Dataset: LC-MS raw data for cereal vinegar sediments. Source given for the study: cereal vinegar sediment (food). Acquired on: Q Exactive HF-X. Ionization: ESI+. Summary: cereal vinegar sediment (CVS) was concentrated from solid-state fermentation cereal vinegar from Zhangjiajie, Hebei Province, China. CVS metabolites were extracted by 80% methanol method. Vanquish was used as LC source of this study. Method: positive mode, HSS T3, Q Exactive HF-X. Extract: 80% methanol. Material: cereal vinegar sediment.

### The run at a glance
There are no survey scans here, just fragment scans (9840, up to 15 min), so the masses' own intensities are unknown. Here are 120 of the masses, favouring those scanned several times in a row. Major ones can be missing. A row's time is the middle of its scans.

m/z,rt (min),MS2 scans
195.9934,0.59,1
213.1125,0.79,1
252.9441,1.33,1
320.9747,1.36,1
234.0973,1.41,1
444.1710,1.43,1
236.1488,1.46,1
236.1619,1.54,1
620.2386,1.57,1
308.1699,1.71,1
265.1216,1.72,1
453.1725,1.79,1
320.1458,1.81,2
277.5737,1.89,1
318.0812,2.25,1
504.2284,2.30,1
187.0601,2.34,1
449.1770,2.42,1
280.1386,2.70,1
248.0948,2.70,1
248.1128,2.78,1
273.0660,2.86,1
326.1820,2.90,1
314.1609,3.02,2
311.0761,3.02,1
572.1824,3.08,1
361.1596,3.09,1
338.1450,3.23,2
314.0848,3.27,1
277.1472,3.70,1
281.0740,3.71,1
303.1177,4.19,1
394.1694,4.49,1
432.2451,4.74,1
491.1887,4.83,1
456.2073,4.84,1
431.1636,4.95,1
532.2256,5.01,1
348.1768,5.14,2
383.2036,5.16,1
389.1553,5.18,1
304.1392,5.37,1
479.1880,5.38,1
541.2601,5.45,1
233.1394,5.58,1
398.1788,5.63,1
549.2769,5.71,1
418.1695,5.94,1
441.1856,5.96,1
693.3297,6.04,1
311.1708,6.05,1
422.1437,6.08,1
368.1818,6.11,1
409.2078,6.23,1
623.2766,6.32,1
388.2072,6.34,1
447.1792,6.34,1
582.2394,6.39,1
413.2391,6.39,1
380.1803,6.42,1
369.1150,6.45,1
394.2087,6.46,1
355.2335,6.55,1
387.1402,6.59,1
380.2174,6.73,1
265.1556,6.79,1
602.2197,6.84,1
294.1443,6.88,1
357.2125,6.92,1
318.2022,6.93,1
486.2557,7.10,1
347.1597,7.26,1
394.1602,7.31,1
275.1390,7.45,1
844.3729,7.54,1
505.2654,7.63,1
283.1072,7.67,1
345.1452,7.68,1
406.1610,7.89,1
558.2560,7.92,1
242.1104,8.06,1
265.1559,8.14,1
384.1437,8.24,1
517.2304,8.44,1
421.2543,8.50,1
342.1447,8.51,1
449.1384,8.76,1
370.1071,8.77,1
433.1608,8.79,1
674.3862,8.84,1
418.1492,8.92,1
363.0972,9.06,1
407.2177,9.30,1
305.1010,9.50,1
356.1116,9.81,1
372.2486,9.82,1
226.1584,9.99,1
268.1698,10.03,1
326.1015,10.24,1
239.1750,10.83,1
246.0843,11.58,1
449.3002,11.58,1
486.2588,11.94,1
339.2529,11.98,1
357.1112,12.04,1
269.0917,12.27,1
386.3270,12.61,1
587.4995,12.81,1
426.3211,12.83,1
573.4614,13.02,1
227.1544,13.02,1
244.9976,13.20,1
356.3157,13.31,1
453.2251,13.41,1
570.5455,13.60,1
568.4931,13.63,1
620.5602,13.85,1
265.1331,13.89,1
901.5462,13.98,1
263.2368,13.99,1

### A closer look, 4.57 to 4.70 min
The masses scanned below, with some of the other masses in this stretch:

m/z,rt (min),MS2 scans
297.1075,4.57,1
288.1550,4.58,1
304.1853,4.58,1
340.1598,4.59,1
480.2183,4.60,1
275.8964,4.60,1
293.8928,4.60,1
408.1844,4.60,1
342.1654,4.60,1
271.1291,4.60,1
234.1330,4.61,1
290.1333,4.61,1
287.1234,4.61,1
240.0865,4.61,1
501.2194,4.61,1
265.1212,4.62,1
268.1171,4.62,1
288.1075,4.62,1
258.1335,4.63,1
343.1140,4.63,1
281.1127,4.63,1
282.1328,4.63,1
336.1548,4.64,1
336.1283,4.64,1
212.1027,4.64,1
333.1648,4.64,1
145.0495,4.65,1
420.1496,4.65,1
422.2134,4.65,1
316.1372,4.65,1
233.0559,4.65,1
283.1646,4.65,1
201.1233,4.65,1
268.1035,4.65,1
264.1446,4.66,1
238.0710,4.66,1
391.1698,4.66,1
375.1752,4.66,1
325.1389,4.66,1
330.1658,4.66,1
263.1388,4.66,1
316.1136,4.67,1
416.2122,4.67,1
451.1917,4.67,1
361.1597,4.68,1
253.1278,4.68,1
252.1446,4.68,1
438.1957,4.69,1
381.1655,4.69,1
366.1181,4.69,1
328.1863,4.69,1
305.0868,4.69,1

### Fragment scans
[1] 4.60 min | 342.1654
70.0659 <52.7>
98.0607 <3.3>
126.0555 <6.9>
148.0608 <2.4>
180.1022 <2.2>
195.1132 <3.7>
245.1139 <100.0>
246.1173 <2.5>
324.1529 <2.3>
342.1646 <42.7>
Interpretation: C15H24N3O6+; most likely C15H23N3O6 as [M+H]+. No structure assigned. (p = 0.98).
Chance of each structure for C15H23N3O6 [M+H]+: Pro-Pro-Glu, O=C(O)CCC(NC(=O)C1CCCN1C(=O)C1CCCN1)C(=O)O (46%) | not listed (54%)

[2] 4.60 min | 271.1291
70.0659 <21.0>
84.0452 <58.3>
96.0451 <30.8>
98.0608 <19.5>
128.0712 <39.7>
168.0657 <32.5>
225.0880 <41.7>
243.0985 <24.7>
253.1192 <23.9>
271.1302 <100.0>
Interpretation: Tentative composition C12H19N2O5+. May be an in-source fragment. (p = 0.52)

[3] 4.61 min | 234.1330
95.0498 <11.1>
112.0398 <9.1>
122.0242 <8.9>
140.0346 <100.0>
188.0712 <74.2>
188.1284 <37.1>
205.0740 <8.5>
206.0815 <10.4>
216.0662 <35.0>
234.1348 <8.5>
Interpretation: Mass differences fit CH2O2 to 188.1284. Ion formula C10H20NO5+; adduct and structure open. Some main peaks are unassigned, so the spectrum may be mixed.

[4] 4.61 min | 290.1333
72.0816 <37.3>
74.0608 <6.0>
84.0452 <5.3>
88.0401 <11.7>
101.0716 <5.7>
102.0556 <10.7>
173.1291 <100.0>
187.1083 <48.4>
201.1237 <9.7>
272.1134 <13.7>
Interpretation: Small ions: 173.1291 C8H17N2O2+, 102.0556 C4H8NO2+, 88.0401 C3H6NO2+, 74.0608 C3H8NO+, 72.0816 C4H10N+.

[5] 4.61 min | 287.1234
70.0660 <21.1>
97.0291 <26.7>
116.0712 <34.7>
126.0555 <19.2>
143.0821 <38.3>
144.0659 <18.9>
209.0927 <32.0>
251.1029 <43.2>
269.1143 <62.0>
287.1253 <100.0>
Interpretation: Tentative composition C12H19N2O6+. This ion alone may not settle the call. (p = 0.81)

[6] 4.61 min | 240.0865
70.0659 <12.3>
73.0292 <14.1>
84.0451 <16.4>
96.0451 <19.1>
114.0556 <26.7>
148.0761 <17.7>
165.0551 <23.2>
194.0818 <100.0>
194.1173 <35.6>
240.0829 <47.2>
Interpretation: C11H14NO5+; most likely C11H13NO5 as [M+H]+. No structure assigned. (p = 0.98)

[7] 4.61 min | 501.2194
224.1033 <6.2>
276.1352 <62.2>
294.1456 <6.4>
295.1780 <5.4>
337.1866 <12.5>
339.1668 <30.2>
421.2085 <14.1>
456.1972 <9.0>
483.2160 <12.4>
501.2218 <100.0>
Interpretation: [2M+Na]+ of C12H17NO4; a weak lead is 3-(4-hydroxyphenyl)-2-(2-hydroxypropylamino)propanoic acid, CC(O)CNC(Cc1ccc(O)cc1)C(=O)O or something close to it. This ion alone may not settle the call. (p = 0.55)

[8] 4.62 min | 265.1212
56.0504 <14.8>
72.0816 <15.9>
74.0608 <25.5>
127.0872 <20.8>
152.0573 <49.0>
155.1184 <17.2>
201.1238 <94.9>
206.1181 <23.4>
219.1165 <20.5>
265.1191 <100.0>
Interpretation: Mass differences fit CH2O2 to 219.1165. Tentative composition C13H17N2O4+.

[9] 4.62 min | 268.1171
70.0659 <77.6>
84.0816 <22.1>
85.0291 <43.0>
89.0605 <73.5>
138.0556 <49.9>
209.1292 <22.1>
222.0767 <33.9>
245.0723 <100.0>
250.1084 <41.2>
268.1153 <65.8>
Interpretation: Mass differences fit H2O to 250.1084, C2H6O to 222.0767. Small ions: 138.0556 C7H8NO2+, 89.0605 C4H9O2+, 85.0291 C4H5O2+, 84.0816 C5H10N+, 70.0659 C4H8N+. Often a marker: 89.0605 (polyethylene glycol unit), 84.0816 (lysine or pipecolate immonium), 70.0659 (proline immonium); isomers are possible.

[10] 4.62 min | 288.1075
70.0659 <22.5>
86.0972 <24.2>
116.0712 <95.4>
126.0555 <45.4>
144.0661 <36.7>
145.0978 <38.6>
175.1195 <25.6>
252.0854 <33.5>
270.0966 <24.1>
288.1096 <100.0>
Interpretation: Ion formula C12H18NO7+; adduct and structure open. This ion alone may not settle the call. (p = 0.97)

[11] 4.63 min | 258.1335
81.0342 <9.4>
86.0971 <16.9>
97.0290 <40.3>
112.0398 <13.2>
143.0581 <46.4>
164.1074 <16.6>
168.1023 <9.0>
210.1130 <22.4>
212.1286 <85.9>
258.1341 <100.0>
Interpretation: Ion formula C12H20NO5+; adduct and structure open. (p = 0.99)

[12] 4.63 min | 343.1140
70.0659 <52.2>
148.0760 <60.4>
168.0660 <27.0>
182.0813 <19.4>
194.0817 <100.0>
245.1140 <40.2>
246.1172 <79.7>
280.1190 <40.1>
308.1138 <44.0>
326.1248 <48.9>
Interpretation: Small ions: 168.0660 C8H10NO3+, 70.0659 C4H8N+. Often a marker: 70.0659 (proline immonium); isomers are possible. Formula candidates: C15H23N2O3S2+ 0.15.

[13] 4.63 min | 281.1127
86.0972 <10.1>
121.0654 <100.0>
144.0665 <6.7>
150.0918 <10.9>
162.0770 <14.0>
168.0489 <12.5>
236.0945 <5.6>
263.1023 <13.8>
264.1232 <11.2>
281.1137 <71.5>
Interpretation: C13H17N2O5+; most likely C13H16N2O5 as [M+H]+. No structure assigned. (p = 0.72)

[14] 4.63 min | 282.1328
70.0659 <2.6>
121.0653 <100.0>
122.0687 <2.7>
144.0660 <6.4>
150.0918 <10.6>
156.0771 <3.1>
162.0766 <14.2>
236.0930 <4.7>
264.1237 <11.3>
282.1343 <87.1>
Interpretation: Ion formula C14H20NO5+; adduct and structure open. (p = 1.00)

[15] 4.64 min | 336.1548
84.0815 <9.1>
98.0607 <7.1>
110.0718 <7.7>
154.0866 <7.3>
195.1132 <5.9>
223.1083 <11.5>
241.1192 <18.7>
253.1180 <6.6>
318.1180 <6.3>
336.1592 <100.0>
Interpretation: Small ions: 154.0866 C8H12NO2+, 110.0718 C5H8N3+, 98.0607 C5H8NO+, 84.0815 C5H10N+. Often a marker: 110.0718 (histidine immonium), 84.0815 (lysine or pipecolate immonium); isomers are possible. Formula candidates: C16H22N3O5+ 0.27.

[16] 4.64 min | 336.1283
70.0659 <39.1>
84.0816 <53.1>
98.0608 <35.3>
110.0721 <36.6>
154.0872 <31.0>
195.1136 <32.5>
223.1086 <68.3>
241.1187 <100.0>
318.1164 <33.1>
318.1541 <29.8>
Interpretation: Small ions: 154.0872 C8H12NO2+, 110.0721 C5H8N3+, 98.0608 C5H8NO+, 84.0816 C5H10N+, 70.0659 C4H8N+. Often a marker: 110.0721 (histidine immonium), 84.0816 (lysine or pipecolate immonium), 70.0659 (proline immonium); isomers are possible.

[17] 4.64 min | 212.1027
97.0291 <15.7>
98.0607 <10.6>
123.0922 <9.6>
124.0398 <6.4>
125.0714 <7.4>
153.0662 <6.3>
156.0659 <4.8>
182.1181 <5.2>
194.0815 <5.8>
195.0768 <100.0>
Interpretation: Ion formula C9H14N3O3+; adduct and structure open. (p = 1.00)

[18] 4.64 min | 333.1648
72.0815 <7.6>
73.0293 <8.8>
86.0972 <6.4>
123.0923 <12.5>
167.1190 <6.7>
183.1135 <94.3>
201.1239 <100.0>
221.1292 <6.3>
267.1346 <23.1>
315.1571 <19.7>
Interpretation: Mass differences fit C5H8O4 to 201.1239. Tentative composition C14H25N2O7+. This ion alone may not settle the call. (p = 0.60)

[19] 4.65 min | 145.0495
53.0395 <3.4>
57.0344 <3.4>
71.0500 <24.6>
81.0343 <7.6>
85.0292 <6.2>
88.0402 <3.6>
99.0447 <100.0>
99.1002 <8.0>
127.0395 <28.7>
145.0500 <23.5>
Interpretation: Ion formula C6H9O4+; adduct and structure open. May be an in-source fragment. (p = 1.00)

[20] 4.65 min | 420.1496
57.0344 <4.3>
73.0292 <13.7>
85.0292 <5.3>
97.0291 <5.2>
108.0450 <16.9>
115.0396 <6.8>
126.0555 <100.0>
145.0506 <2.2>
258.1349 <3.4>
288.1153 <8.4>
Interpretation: C17H26NO11+; most likely C17H25NO11 as [M+H]+. No structure assigned. (p = 0.97)

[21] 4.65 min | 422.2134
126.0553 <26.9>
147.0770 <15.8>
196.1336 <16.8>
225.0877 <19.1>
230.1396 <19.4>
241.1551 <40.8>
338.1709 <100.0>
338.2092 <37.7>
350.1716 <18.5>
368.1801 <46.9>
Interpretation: C17H32N3O9+; most likely C17H31N3O9 as [M+H]+. No structure assigned. (p = 0.82)

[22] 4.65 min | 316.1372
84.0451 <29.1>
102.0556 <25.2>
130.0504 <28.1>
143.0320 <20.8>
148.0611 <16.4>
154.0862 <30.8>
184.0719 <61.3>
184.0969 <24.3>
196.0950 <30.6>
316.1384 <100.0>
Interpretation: Mass differences fit C5H8O4 to 184.0969, C6H10O5 to 154.0862. Small ions: 148.0611 C5H10NO4+, 130.0504 C5H8NO3+, 102.0556 C4H8NO2+, 84.0451 C4H6NO+. Often a marker: 84.0451 (glutamate or glutamine fragment); isomers are possible.

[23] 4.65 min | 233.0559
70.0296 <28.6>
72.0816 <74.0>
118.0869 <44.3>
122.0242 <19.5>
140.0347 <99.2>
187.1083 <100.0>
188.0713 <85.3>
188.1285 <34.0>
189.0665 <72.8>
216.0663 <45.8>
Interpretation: Mass differences fit CO2 to 189.0665. Small ions: 140.0347 C6H6NO3+, 70.0296 C3H4NO+.

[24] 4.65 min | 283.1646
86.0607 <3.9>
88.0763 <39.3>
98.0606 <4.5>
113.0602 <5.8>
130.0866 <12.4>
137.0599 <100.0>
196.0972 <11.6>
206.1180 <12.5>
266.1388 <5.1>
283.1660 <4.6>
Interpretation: Best formula C14H22N2O4 as [M+H]+; not identified further.

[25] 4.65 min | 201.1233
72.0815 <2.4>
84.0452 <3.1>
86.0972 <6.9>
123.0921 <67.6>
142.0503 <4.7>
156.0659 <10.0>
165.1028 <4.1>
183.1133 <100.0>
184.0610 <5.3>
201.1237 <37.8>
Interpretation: Ion formula C9H17N2O3+; adduct and structure open. (p = 1.00)

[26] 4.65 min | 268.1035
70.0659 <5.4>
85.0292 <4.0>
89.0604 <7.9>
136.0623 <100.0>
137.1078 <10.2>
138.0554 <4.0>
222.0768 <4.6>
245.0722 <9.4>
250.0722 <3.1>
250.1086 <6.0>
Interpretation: Mass differences fit C5H8O4 to 136.0623. C10H14N5O4+; most likely C10H13N5O4 as [M+H]+. No structure assigned. (p = 0.81).
Chance of each structure for C10H13N5O4 [M+H]+: Adenosine, Nc1ncnc2c1ncn2C1OC(CO)C(O)C1O (19%) | 2-(hydroxymethyl)-5-(2-imino-1H-purin-9-yl)oxolane-3,4-diol, N=c1nc2c(c[nH]1)ncn2C1OC(CO)C(O)C1O (4%) | not listed (77%)

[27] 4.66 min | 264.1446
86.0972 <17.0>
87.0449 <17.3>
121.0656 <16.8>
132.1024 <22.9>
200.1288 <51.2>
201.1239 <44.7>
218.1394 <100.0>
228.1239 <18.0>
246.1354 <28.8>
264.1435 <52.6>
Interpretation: Mass differences fit H2O to 246.1354, CH2O2 to 218.1394, CH2O2 + H2O to 200.1288, C5H8O4 to 132.1024. Small ions: 132.1024 C6H14NO2+, 87.0449 C4H7O2+, 86.0972 C5H12N+.

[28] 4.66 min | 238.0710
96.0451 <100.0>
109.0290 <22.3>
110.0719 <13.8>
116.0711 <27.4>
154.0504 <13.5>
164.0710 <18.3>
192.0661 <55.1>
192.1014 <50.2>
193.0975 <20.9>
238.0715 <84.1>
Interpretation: Ion formula C11H12NO5+; adduct and structure open. (p = 1.00)

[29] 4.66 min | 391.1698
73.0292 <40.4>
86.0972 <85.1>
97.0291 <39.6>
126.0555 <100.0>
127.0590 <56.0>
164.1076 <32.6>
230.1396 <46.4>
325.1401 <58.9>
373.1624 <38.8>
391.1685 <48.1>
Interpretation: Tentative composition C16H27N2O9+. This scan alone may not settle the call. (p = 0.63)

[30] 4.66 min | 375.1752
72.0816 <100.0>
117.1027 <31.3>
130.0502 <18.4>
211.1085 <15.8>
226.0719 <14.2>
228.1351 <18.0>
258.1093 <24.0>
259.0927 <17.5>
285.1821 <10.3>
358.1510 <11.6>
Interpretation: Mass differences fit NH3 to 358.1510. Tentative composition C16H27N2O8+. The call may need more than this one scan. (p = 0.55)

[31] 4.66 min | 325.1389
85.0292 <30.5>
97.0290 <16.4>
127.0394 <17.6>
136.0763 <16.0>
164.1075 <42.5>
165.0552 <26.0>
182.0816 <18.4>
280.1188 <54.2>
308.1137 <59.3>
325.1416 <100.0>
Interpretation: Ion formula C15H21N2O6+; adduct and structure open. (p = 0.99) Likely class: Carboxylic acids and derivatives.

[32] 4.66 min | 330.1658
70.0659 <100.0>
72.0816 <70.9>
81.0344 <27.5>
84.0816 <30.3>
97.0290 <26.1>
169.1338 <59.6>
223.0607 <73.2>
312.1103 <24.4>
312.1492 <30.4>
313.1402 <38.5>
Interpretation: Mass differences fit NH3 to 313.1402. Small ions: 97.0290 C5H5O2+, 84.0816 C5H10N+, 81.0344 C5H5O+, 72.0816 C4H10N+, 70.0659 C4H8N+. Often a marker: 84.0816 (lysine or pipecolate immonium), 70.0659 (proline immonium); isomers are possible.

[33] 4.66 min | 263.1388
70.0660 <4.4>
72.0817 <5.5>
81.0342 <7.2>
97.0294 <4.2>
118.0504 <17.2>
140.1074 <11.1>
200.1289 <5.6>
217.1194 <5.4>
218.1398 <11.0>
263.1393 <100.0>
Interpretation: Tentative composition C14H19N2O3+. This ion alone may not settle the call. (p = 0.54)

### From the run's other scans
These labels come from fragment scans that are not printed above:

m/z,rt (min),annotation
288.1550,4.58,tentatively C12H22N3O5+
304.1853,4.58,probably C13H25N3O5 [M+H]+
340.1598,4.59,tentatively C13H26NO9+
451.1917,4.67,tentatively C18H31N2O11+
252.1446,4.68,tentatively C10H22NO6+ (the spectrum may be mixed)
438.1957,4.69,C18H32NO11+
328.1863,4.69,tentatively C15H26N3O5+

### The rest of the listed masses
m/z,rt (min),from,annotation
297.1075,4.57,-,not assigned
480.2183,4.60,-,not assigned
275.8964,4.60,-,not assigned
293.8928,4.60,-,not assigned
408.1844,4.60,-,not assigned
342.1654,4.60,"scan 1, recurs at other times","probably C15H23N3O6 [M+H]+ (perhaps background, or a peak's tail)"
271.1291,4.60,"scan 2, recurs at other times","tentatively C12H19N2O5+ (perhaps background, or a peak's tail)"
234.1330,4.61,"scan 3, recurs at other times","probably C10H20NO5+ (the spectrum may be mixed) (perhaps background, or a peak's tail)"
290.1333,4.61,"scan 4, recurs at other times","not assigned (perhaps background, or a peak's tail)"
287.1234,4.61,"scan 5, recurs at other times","tentatively C12H19N2O6+ (perhaps background, or a peak's tail)"
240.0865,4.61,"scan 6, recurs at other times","probably C11H13NO5 [M+H]+ (perhaps background, or a peak's tail)"
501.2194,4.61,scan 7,"tentatively 3-(4-hydroxyphenyl)-2-(2-hydroxypropylamino)propanoic acid or an isomer, C12H17NO4 [2M+Na]+"
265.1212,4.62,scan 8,tentatively C13H17N2O4+
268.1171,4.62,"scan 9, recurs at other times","not assigned (perhaps background, or a peak's tail)"
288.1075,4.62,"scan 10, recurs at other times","probably C12H18NO7+ (perhaps background, or a peak's tail)"
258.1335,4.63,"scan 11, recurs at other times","C12H20NO5+ (perhaps background, or a peak's tail)"
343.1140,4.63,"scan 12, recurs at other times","not assigned (perhaps background, or a peak's tail)"
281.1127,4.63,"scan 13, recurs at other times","probably C13H16N2O5 [M+H]+ (perhaps background, or a peak's tail)"
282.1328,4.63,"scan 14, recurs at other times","C14H20NO5+ (perhaps background, or a peak's tail)"
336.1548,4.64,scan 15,not assigned
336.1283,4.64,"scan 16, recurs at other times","not assigned (perhaps background, or a peak's tail)"
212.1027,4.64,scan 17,C9H14N3O3+
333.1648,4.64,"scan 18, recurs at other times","tentatively C14H25N2O7+ (perhaps background, or a peak's tail)"
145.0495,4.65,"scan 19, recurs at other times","C6H9O4+ (perhaps background, or a peak's tail)"
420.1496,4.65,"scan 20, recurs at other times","probably C17H25NO11 [M+H]+ (perhaps background, or a peak's tail)"
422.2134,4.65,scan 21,probably C17H31N3O9 [M+H]+
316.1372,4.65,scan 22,not assigned
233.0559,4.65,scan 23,not assigned
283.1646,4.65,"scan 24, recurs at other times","probably C14H22N2O4 [M+H]+ (perhaps background, or a peak's tail)"
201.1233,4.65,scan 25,C9H17N2O3+
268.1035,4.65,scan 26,probably C10H13N5O4 [M+H]+
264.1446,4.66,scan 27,not assigned
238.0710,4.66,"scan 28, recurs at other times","C11H12NO5+ (perhaps background, or a peak's tail)"
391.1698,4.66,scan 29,tentatively C16H27N2O9+
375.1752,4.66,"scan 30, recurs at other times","tentatively C16H27N2O8+ (perhaps background, or a peak's tail)"
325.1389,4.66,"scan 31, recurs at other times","C15H21N2O6+ (perhaps background, or a peak's tail)"
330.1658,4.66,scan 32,not assigned
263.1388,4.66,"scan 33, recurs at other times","tentatively C14H19N2O3+ (perhaps background, or a peak's tail)"
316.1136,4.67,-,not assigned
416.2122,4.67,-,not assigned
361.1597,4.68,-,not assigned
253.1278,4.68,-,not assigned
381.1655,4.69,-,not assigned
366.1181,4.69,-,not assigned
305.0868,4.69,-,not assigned